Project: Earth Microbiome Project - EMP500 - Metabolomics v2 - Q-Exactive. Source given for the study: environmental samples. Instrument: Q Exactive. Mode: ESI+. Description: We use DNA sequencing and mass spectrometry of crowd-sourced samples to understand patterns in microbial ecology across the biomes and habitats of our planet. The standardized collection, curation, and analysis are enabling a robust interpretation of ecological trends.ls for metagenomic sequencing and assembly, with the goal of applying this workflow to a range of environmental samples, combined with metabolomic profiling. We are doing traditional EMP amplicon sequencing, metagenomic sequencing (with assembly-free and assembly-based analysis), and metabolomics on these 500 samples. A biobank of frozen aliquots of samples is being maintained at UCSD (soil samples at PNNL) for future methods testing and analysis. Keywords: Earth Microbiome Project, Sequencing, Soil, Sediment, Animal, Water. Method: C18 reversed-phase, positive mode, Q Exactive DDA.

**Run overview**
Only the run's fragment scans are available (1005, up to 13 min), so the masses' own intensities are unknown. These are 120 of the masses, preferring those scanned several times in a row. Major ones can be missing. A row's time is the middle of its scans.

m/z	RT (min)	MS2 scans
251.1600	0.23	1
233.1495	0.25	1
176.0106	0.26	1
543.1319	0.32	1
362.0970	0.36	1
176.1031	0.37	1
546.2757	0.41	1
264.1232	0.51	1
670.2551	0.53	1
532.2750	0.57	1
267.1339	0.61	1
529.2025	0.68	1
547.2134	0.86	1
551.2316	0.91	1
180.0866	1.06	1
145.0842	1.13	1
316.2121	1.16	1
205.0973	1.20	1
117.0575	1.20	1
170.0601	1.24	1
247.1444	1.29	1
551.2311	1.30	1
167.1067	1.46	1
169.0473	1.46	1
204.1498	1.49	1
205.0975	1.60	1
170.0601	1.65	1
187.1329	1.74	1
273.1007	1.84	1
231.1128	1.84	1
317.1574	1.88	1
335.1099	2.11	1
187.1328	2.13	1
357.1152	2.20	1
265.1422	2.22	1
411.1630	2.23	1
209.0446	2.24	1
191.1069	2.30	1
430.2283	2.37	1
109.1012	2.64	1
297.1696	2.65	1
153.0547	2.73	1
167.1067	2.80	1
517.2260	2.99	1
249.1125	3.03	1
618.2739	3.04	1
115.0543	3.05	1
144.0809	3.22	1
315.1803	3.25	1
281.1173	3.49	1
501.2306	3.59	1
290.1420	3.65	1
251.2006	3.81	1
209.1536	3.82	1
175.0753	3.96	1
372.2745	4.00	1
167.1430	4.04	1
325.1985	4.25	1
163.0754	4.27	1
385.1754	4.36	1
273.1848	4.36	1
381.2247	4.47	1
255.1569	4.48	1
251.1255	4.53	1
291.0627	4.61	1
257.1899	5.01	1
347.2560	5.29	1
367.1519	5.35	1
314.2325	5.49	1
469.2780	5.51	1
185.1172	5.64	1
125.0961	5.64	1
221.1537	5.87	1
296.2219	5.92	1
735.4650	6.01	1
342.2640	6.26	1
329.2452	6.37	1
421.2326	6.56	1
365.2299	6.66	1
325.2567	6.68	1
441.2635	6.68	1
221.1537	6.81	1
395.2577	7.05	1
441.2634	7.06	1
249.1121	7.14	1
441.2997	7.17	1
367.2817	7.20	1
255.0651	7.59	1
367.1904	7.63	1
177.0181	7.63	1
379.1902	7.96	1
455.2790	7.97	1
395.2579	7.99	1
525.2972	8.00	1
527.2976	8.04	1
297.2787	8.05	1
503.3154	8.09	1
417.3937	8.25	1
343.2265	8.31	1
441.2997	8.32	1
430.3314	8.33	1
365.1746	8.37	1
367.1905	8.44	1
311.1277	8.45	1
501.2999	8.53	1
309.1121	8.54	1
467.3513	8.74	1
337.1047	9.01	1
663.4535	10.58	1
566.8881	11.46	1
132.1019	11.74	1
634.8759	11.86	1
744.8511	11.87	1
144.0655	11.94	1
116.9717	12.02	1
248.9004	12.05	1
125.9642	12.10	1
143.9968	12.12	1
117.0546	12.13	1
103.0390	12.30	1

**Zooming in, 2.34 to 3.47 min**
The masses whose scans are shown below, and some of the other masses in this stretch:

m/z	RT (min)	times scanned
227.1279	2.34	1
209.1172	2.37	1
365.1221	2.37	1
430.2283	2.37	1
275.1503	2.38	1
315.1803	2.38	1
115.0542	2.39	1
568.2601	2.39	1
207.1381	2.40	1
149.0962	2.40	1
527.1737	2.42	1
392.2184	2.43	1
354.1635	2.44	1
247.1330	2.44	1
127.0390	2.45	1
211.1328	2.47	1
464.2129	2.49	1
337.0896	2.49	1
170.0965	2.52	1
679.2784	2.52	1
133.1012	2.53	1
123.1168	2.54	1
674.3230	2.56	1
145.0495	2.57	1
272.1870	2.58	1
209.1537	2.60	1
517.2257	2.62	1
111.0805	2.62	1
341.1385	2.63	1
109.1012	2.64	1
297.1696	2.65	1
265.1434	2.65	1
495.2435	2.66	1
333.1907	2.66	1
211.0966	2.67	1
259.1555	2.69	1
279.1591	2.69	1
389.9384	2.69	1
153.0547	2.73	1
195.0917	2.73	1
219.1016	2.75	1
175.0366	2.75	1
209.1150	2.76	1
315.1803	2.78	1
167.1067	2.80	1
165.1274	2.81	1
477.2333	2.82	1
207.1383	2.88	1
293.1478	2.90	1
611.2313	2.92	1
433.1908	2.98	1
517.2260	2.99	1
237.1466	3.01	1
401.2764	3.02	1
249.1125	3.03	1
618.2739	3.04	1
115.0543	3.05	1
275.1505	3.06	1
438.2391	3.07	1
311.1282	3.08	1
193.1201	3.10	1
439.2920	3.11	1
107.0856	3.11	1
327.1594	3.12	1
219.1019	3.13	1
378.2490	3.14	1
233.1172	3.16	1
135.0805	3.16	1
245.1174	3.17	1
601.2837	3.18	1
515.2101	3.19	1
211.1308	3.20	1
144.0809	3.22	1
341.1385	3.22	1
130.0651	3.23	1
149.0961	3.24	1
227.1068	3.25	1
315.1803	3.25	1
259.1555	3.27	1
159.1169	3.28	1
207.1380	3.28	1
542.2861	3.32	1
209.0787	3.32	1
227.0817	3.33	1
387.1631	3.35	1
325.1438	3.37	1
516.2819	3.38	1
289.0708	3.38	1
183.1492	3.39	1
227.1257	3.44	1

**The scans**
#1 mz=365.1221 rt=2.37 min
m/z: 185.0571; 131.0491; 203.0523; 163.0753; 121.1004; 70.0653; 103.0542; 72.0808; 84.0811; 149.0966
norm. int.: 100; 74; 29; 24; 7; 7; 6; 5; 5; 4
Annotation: Small ions: 103.0542 C8H7+, 84.0811 C5H10N+, 72.0808 C4H10N+, 70.0653 C4H8N+. Ranked ion formulas (unconfirmed): C12H22N4O7P+ 0.25. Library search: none.

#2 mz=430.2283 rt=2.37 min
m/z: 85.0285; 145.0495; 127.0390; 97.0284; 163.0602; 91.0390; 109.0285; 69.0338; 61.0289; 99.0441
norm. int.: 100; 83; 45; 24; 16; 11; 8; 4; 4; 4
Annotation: Fragment formulas: 145.0495 C6H9O4+, 127.0390 C6H7O3+, 97.0284 C5H5O2+, 85.0285 C4H5O2+. Likely formula C17H32O11 ([M+NH4]+, ion C17H36NO11+). (p = 0.93). Class: Fatty Acyls.
Structure candidates for C17H32O11 [M+NH4]+, most likely first: CCCCCOC1OC(CO)C(OC2OC(CO)C(O)C(O)C2O)C(O)C1O 7%; CCCC(C)OC1OC(COC2OC(CO)C(O)C(O)C2O)C(O)C(O)C1O 4%; Isopentyl gentiobioside, CC(C)CCOC1OC(COC2OC(CO)C(O)C(O)C2O)C(O)C(O)C1O 3%; none of these 86%

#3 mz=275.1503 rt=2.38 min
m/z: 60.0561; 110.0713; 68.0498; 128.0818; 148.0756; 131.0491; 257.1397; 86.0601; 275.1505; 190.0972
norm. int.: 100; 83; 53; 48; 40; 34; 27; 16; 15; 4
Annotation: Fragments: 110.0713 C5H8N3+, 68.0498 C4H6N+. Tentative composition C14H19N4O2+. (p = 0.76)

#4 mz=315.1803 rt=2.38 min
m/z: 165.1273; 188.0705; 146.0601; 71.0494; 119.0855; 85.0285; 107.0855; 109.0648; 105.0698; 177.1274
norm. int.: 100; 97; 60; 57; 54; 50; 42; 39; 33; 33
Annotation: Composition C16H27O6+; not identified further. (p = 0.99)

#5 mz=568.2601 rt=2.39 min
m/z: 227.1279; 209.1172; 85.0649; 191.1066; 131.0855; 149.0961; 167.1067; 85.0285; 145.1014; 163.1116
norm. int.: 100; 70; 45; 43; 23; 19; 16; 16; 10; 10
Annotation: Likely formula C24H38O14 ([M+NH4]+, ion C24H42NO14+). (p = 0.99). Class: Fatty Acyls.
Structure candidates for C24H38O14 [M+NH4]+, most likely first: O=C(O)CC1CCC(=O)C1CC=CCCOC1OC(COC2OC(CO)C(O)C(O)C2O)C(O)C(O)C1O (in silico) 6%; O=C(O)CC1CCC(=O)C1CC=CCCOC1OC(CO)C(O)C(O)C1OC1OC(CO)C(O)C(O)C1O (in silico) 4%; CC=CC(CC1C(=O)CCC1CC(=O)O)OC1OC(CO)C(OC2OC(CO)C(O)C(O)C2O)C(O)C1O 3%; none of these 87%

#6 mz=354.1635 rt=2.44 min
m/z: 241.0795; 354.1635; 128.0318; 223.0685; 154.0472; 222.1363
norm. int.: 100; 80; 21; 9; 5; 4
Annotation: Likely formula C14H25N3O6 ([M+Na]+, ion C14H25N3NaO6+). (p = 0.98)

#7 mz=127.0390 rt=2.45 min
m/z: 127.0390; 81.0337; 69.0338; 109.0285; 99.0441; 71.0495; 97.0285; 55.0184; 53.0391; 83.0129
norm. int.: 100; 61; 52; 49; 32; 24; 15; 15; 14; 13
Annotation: Assigned product ions: 109.0285 C6H5O2+, 99.0441 C5H7O2+, 97.0285 C5H5O2+, 81.0337 C5H5O+, 71.0495 C4H7O+, 69.0338 C4H5O+. Level 3: related to the [M+H-H2O]+ ion of 3,4-dihydroxyphenylglycol, OCC(O)c1ccc(O)c(O)c1, with -C2H2 (-26.0157 Da). That gives C6H7O3+. The link is tentative.

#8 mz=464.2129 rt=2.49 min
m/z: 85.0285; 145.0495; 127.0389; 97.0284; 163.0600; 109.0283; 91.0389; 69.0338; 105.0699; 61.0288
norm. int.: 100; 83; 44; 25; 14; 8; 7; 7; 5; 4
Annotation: Likely formula C20H30O11 ([M+NH4]+, ion C20H34NO11+). (p = 1.00). Class: Organooxygen compounds.
Structure candidates for C20H30O11 [M+NH4]+, most likely first: OCC1OC(OCC2OC(OCCc3ccccc3)C(O)C(O)C2O)C(O)C(O)C1O 13%; Phenethyl sophoroside, OCC1OC(OC2C(OCCc3ccccc3)OC(CO)C(O)C2O)C(O)C(O)C1O 7%; none of these 80%

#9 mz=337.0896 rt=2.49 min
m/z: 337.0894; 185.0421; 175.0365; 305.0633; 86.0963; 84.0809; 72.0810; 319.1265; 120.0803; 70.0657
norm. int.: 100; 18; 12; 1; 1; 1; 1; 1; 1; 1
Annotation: Likely formula C14H18O8 ([M+Na]+, ion C14H18NaO8+). (p = 0.97).
Structure candidates for C14H18O8 [M+Na]+, most likely first: COC(=O)c1ccccc1OC1OC(CO)C(O)C(O)C1O 46%; none of these 54%

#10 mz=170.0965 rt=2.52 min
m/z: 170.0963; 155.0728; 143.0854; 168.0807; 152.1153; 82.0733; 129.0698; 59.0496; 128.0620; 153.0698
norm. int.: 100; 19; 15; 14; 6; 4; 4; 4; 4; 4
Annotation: Fragments: 143.0854 C11H11+, 129.0698 C10H9+. Composition C12H12N+; not identified further. (p = 1.00)

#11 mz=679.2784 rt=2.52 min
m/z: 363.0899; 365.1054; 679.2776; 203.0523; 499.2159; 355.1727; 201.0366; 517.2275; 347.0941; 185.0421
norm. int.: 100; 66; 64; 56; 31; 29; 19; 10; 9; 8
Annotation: Assigned ions: 499.2159 C22H36NaO11+, 365.1054 C12H22NaO11+, 363.0899 C12H20NaO11+, 355.1727 C16H28NaO7+, 203.0523 C6H12NaO6+, 201.0366 C6H10NaO6+. Likely formula C28H48O17 ([M+Na]+, ion C28H48NaO17+). (p = 0.98)

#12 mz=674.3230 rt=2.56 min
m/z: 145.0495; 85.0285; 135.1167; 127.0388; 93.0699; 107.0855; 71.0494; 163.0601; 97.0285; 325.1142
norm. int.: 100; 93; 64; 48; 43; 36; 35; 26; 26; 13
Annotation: Appears at about the same time as scan 11, and the two masses fit one molecule, C28H48O17, as [M+Na]+ there and [M+NH4]+ here. The ion is then C28H52NO17+.

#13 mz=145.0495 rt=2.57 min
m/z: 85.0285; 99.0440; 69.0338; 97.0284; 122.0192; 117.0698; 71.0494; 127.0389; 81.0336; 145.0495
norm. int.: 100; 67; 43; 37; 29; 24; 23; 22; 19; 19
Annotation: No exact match. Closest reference: Monomethyl glutaric acid, COC(=O)CCCC(=O)O ([M+H-H2O]+ 129.0546), shifted by +15.9949 (+O). That gives C6H9O4+. The link is tentative.

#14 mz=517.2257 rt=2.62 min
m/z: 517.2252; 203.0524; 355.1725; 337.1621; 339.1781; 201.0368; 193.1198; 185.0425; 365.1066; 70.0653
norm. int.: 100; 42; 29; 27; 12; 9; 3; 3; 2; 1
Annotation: Likely formula C22H38O12 ([M+Na]+, ion C22H38NaO12+). (p = 0.98).
Structure candidates for C22H38O12 [M+Na]+, most likely first: C=CC(C)(CCC=C(C)COC1OC(CO)C(O)C(O)C1O)OC1OC(CO)C(O)C(O)C1O (in silico) 11%; CC(=CCOC1OC(CO)C(O)C(O)C1O)CCC=C(C)COC1OC(CO)C(O)C(O)C1O 5%; none of these 84%

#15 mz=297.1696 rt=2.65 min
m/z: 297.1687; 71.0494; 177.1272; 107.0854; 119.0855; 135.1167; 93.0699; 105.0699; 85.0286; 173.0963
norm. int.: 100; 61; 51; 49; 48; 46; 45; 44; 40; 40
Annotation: Assigned ions: 177.1272 C12H17O+, 71.0494 C4H7O+. Composition C16H25O5+; not identified further. (p = 0.98)

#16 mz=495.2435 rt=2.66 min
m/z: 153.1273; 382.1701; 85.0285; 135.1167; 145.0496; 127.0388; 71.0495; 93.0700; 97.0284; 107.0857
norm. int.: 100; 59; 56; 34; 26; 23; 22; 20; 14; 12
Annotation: Elutes with scan 14, and the two masses fit one molecule, C22H38O12, as [M+Na]+ there and [M+H]+ here. The ion is then C22H39O12+.

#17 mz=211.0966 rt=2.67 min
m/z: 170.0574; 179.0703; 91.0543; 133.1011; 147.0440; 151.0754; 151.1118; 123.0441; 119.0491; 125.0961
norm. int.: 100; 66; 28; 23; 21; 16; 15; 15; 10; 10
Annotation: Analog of 4-Allyl-2,6-dimethoxyphenol (C=CCc1cc(OC)c(O)c(OC)c1); mass difference +15.9949, +O. That gives C11H14O4 ([M+H]+). The link is tentative.

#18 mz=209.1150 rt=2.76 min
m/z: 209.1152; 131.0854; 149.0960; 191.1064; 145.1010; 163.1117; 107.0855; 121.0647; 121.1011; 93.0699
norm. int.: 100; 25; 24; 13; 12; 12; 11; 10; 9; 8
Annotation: Composition C10H18NaO3+; not identified further. Another ion of the same compound would help confirm this. (p = 0.95)

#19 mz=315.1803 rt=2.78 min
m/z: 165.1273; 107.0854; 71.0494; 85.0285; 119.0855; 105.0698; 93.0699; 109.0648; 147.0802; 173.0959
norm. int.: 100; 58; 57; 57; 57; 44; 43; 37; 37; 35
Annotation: Fragment formulas: 165.1273 C11H17O+, 107.0854 C8H11+. Composition C16H27O6+; not identified further. (p = 0.99)

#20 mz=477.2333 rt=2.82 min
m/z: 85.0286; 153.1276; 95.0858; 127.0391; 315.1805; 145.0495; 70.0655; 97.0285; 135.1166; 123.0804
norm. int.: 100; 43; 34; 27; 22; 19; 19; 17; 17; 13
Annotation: Neutral losses: C6H10O5 to 315.1805, C12H20O10 to 153.1276. Small ions: 153.1276 C10H17O+, 145.0495 C6H9O4+, 127.0391 C6H7O3+, 95.0858 C7H11+, 85.0286 C4H5O2+. Formula: undetermined. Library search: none.

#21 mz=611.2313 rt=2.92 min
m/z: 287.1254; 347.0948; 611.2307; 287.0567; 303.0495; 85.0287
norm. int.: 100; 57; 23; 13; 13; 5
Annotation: Fragments: 347.0948 C12H20NaO10+, 303.0495 C15H11O7+, 287.1254 C15H20NaO4+. Likely formula C27H40O14 ([M+Na]+, ion C27H40NaO14+). (p = 0.98)

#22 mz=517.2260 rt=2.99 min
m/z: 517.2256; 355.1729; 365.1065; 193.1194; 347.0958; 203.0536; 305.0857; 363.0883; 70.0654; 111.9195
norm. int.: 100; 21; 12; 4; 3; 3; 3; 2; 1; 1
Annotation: Likely formula C22H38O12 ([M+Na]+, ion C22H38NaO12+). (p = 0.93)

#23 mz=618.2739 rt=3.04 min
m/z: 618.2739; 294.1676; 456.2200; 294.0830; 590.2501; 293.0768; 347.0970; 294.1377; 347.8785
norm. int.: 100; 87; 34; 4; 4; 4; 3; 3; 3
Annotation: Neutral losses: C6H10O5 to 456.2200, C12H20O10 to 294.1676. Formula: undetermined. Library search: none.

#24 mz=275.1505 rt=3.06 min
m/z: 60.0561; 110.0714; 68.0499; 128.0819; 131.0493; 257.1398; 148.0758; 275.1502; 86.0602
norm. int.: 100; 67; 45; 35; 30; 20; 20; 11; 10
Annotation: Neutral losses: H2O to 257.1398. Tentative composition C14H19N4O2+. (p = 0.76)

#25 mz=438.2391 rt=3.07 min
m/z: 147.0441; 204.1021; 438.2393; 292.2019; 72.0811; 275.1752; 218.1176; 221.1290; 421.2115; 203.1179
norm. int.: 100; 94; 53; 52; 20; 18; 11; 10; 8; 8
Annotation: Assigned ions: 292.2019 C16H26N3O2+, 204.1021 C12H14NO2+, 147.0441 C9H7O2+. Composition C25H32N3O4+; not identified further. (p = 1.00)

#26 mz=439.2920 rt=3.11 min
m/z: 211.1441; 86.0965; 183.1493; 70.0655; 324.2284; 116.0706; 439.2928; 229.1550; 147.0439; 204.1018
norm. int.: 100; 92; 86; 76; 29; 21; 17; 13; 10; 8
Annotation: Likely formula C22H38N4O5 ([M+H]+, ion C22H39N4O5+). (p = 0.97). Class: Polypeptides.
Structure candidates for C22H38N4O5 [M+H]+, most likely first: CC(C)CC(N)C(=O)N1CCCC1C(=O)NC(CC(C)C)C(=O)N1CCCC1C(=O)O (in silico) 7%; CCC(C)C(N)C(=O)N1CCCC1C(=O)NC(CC(C)C)C(=O)N1CCCC1C(=O)O (in silico) 4%; CCC(C)C(NC(=O)C1CCCN1C(=O)C(N)CC(C)C)C(=O)N1CCCC1C(=O)O (in silico) 3%; none of these 86%

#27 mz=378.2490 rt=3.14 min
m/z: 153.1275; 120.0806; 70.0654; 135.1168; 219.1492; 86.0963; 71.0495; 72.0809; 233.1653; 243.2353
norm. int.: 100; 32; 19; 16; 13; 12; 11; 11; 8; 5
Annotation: Tentative composition C18H36NO7+. Another ion of the same compound would help confirm this. (p = 0.56)

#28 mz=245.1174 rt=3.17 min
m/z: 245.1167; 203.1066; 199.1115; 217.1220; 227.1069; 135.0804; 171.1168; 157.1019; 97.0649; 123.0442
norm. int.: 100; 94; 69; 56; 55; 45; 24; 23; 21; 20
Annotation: Neutral losses: H2O to 227.1069, CO to 217.1220, C2H2O to 203.1066, CH2O2 to 199.1115. Small ions: 171.1168 C13H15+, 135.0804 C9H11O+, 123.0442 C7H7O2+, 97.0649 C6H9O+. Formula: undetermined. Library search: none.

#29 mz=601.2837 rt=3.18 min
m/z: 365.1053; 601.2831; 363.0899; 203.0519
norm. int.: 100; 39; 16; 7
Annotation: Likely formula C27H46O13 ([M+Na]+, ion C27H46NaO13+). (p = 0.96) Class: Prenol lipids.

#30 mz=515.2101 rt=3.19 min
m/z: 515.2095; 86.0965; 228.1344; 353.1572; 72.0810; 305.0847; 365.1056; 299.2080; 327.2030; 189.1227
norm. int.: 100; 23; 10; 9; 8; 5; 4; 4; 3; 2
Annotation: Neutral losses: C6H10O5 to 353.1572. Small ions: 86.0965 C5H12N+, 72.0810 C4H10N+. Often a marker: 86.0965 (leucine or isoleucine immonium); isomers are possible. Formula: undetermined. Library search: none.

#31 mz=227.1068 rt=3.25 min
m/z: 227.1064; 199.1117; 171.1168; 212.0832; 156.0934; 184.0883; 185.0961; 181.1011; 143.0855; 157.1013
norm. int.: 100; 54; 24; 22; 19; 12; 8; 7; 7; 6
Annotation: Assigned product ions: 199.1117 C14H15O+, 185.0961 C13H13O+, 171.1168 C13H15+. Composition C15H15O2+; not identified further. (p = 1.00)

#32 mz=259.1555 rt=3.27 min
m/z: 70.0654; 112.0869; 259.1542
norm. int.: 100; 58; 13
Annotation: Likely formula C14H18N4O ([M+H]+, ion C14H19N4O+). (p = 0.89)

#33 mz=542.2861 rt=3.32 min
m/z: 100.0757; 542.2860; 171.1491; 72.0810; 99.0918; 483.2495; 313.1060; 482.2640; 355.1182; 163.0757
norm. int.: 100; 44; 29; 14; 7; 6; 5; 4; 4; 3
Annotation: Likely formula C29H39N3O7 ([M+H]+, ion C29H40N3O7+). (p = 0.86)

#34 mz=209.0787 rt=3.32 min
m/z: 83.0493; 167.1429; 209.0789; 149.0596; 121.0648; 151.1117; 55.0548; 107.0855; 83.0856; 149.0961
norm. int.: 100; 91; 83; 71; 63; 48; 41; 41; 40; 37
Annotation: Tentative composition C9H14NaO4+. Possibly formed in the source. (p = 0.84)

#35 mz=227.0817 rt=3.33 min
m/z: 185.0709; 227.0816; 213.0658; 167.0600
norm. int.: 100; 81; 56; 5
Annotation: Neutral losses: C2H2O to 185.0709. Tentatively methyl 9H-pyrido[3,4-b]indole-3-carboxylate, COC(=O)c1cc2c(cn1)[nH]c1ccccc12 (C13H10N2O2, [M+H]+). (p = 0.63).
Structure candidates for C13H10N2O2 [M+H]+, most likely first: methyl 9H-pyrido[3,4-b]indole-3-carboxylate, COC(=O)c1cc2c(cn1)[nH]c1ccccc12 63%; COC(=O)c1nccc2c1[nH]c1ccccc12 12%; none of these 25%

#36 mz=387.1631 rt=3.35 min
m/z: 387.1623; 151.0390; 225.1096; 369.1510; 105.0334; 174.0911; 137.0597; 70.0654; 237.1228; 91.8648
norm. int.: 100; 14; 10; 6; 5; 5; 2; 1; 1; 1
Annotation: Neutral losses: C6H10O5 to 225.1096. Likely formula C16H28O9 ([M+Na]+, ion C16H28NaO9+). (p = 0.88)

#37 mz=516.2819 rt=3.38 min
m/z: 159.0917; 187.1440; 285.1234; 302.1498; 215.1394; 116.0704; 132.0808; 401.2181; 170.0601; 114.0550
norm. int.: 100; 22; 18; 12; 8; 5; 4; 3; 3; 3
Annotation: Assigned product ions: 302.1498 C16H20N3O3+, 285.1234 C16H17N2O3+, 215.1394 C10H19N2O3+, 187.1440 C9H19N2O2+, 159.0917 C10H11N2+, 116.0704 C5H10NO2+. Likely formula C26H37N5O6 ([M+H]+, ion C26H38N5O6+). (p = 0.84)

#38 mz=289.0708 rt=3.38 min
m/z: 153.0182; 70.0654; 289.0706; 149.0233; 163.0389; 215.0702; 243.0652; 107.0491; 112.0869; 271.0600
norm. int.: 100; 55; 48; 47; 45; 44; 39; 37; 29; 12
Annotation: Neutral losses: H2O to 271.0600, CH2O2 to 243.0652, C2H2O3 to 215.0702. Small ions: 112.0869 C5H10N3+, 107.0491 C7H7O+, 70.0654 C4H8N+. Often a marker: 70.0654 (proline immonium); isomers are possible. Formula: undetermined. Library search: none.

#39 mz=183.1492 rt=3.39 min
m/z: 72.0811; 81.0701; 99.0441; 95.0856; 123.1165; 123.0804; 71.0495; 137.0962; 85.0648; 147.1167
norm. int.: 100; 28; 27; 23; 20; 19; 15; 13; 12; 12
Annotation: Likely formula C10H18N2O ([M+H]+, ion C10H19N2O+). (p = 0.78)

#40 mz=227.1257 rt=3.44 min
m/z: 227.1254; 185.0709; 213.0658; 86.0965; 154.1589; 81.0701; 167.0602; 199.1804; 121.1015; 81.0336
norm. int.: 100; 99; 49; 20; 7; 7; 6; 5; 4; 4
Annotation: Small ions: 86.0965 C5H12N+. Often a marker: 86.0965 (leucine or isoleucine immonium); isomers are possible. Formula: undetermined. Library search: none.

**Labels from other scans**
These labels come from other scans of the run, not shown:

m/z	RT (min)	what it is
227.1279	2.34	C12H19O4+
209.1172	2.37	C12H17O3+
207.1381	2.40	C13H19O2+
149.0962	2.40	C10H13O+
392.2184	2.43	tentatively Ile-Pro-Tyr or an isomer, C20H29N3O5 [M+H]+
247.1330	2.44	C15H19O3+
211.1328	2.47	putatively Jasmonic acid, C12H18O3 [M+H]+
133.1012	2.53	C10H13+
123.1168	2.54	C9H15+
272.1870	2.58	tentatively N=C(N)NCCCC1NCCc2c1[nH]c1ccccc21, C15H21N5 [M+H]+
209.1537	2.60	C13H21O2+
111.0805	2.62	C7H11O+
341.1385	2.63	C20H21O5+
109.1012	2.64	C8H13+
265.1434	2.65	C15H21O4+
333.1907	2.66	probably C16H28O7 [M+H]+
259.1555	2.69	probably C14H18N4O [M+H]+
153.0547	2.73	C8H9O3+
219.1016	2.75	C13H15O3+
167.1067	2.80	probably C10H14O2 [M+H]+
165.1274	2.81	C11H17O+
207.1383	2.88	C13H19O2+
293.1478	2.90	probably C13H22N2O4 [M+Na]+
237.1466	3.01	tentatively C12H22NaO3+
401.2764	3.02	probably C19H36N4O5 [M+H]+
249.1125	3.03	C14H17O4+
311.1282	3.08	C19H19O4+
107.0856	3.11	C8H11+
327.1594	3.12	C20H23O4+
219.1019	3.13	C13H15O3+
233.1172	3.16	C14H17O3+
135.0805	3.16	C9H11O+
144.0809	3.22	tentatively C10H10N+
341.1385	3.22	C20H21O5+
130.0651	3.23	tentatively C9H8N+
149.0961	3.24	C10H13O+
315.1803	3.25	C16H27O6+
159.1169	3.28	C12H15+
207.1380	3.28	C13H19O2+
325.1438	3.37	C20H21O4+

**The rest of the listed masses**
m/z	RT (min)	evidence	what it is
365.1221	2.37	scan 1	no label
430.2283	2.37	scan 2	probably C17H32O11 [M+NH4]+
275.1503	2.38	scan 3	tentatively C14H19N4O2+
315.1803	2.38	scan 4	C16H27O6+
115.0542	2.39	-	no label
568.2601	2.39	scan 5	probably C24H38O14 [M+NH4]+
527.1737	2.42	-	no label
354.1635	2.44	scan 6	probably C14H25N3O6 [M+Na]+
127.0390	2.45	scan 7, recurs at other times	C6H7O3+ (perhaps background, or a peak's tail)
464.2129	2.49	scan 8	probably C20H30O11 [M+NH4]+
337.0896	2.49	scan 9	probably C14H18O8 [M+Na]+
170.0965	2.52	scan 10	C12H12N+
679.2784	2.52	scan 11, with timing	probably [M+Na]+ of the molecule that gives 674.3230 (C28H48O17)
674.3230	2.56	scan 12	probably C28H48O17 [M+NH4]+
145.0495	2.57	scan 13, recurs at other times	C6H9O4+ (perhaps background, or a peak's tail)
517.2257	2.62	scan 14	probably C22H38O12 [M+Na]+
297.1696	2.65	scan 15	C16H25O5+
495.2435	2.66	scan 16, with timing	probably [M+H]+ of the molecule that gives 517.2257 (C22H38O12)
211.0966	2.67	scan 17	probably C11H14O4 [M+H]+
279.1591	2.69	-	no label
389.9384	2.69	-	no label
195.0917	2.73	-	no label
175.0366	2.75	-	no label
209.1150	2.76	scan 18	probably C10H18NaO3+
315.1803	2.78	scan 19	C16H27O6+
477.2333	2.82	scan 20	no label
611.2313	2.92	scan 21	probably C27H40O14 [M+Na]+
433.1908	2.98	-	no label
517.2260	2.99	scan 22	probably C22H38O12 [M+Na]+
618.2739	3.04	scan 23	no label
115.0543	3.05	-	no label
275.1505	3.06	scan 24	tentatively C14H19N4O2+
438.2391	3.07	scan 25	C25H32N3O4+
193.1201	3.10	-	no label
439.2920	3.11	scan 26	probably C22H38N4O5 [M+H]+
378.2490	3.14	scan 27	tentatively C18H36NO7+
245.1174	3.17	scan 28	no label
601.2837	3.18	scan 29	probably C27H46O13 [M+Na]+
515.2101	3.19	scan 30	no label
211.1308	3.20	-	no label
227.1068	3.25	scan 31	C15H15O2+
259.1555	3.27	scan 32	probably C14H18N4O [M+H]+
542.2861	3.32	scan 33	probably C29H39N3O7 [M+H]+
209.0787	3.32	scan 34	tentatively C9H14NaO4+
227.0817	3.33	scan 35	tentatively methyl 9H-pyrido[3,4-b]indole-3-carboxylate, C13H10N2O2 [M+H]+
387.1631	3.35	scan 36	probably C16H28O9 [M+Na]+
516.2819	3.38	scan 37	probably C26H37N5O6 [M+H]+
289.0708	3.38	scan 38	no label
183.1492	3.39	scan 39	probably C10H18N2O [M+H]+
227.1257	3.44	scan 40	no label

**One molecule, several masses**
- At 2.56 min, 2 masses probably come from one molecule, C28H48O17: 674.3230 [M+NH4]+ and 679.2784 [M+Na]+.
- At 2.62 min, 2 masses probably come from one molecule, C22H38O12: 517.2257 [M+Na]+ and 495.2435 [M+H]+.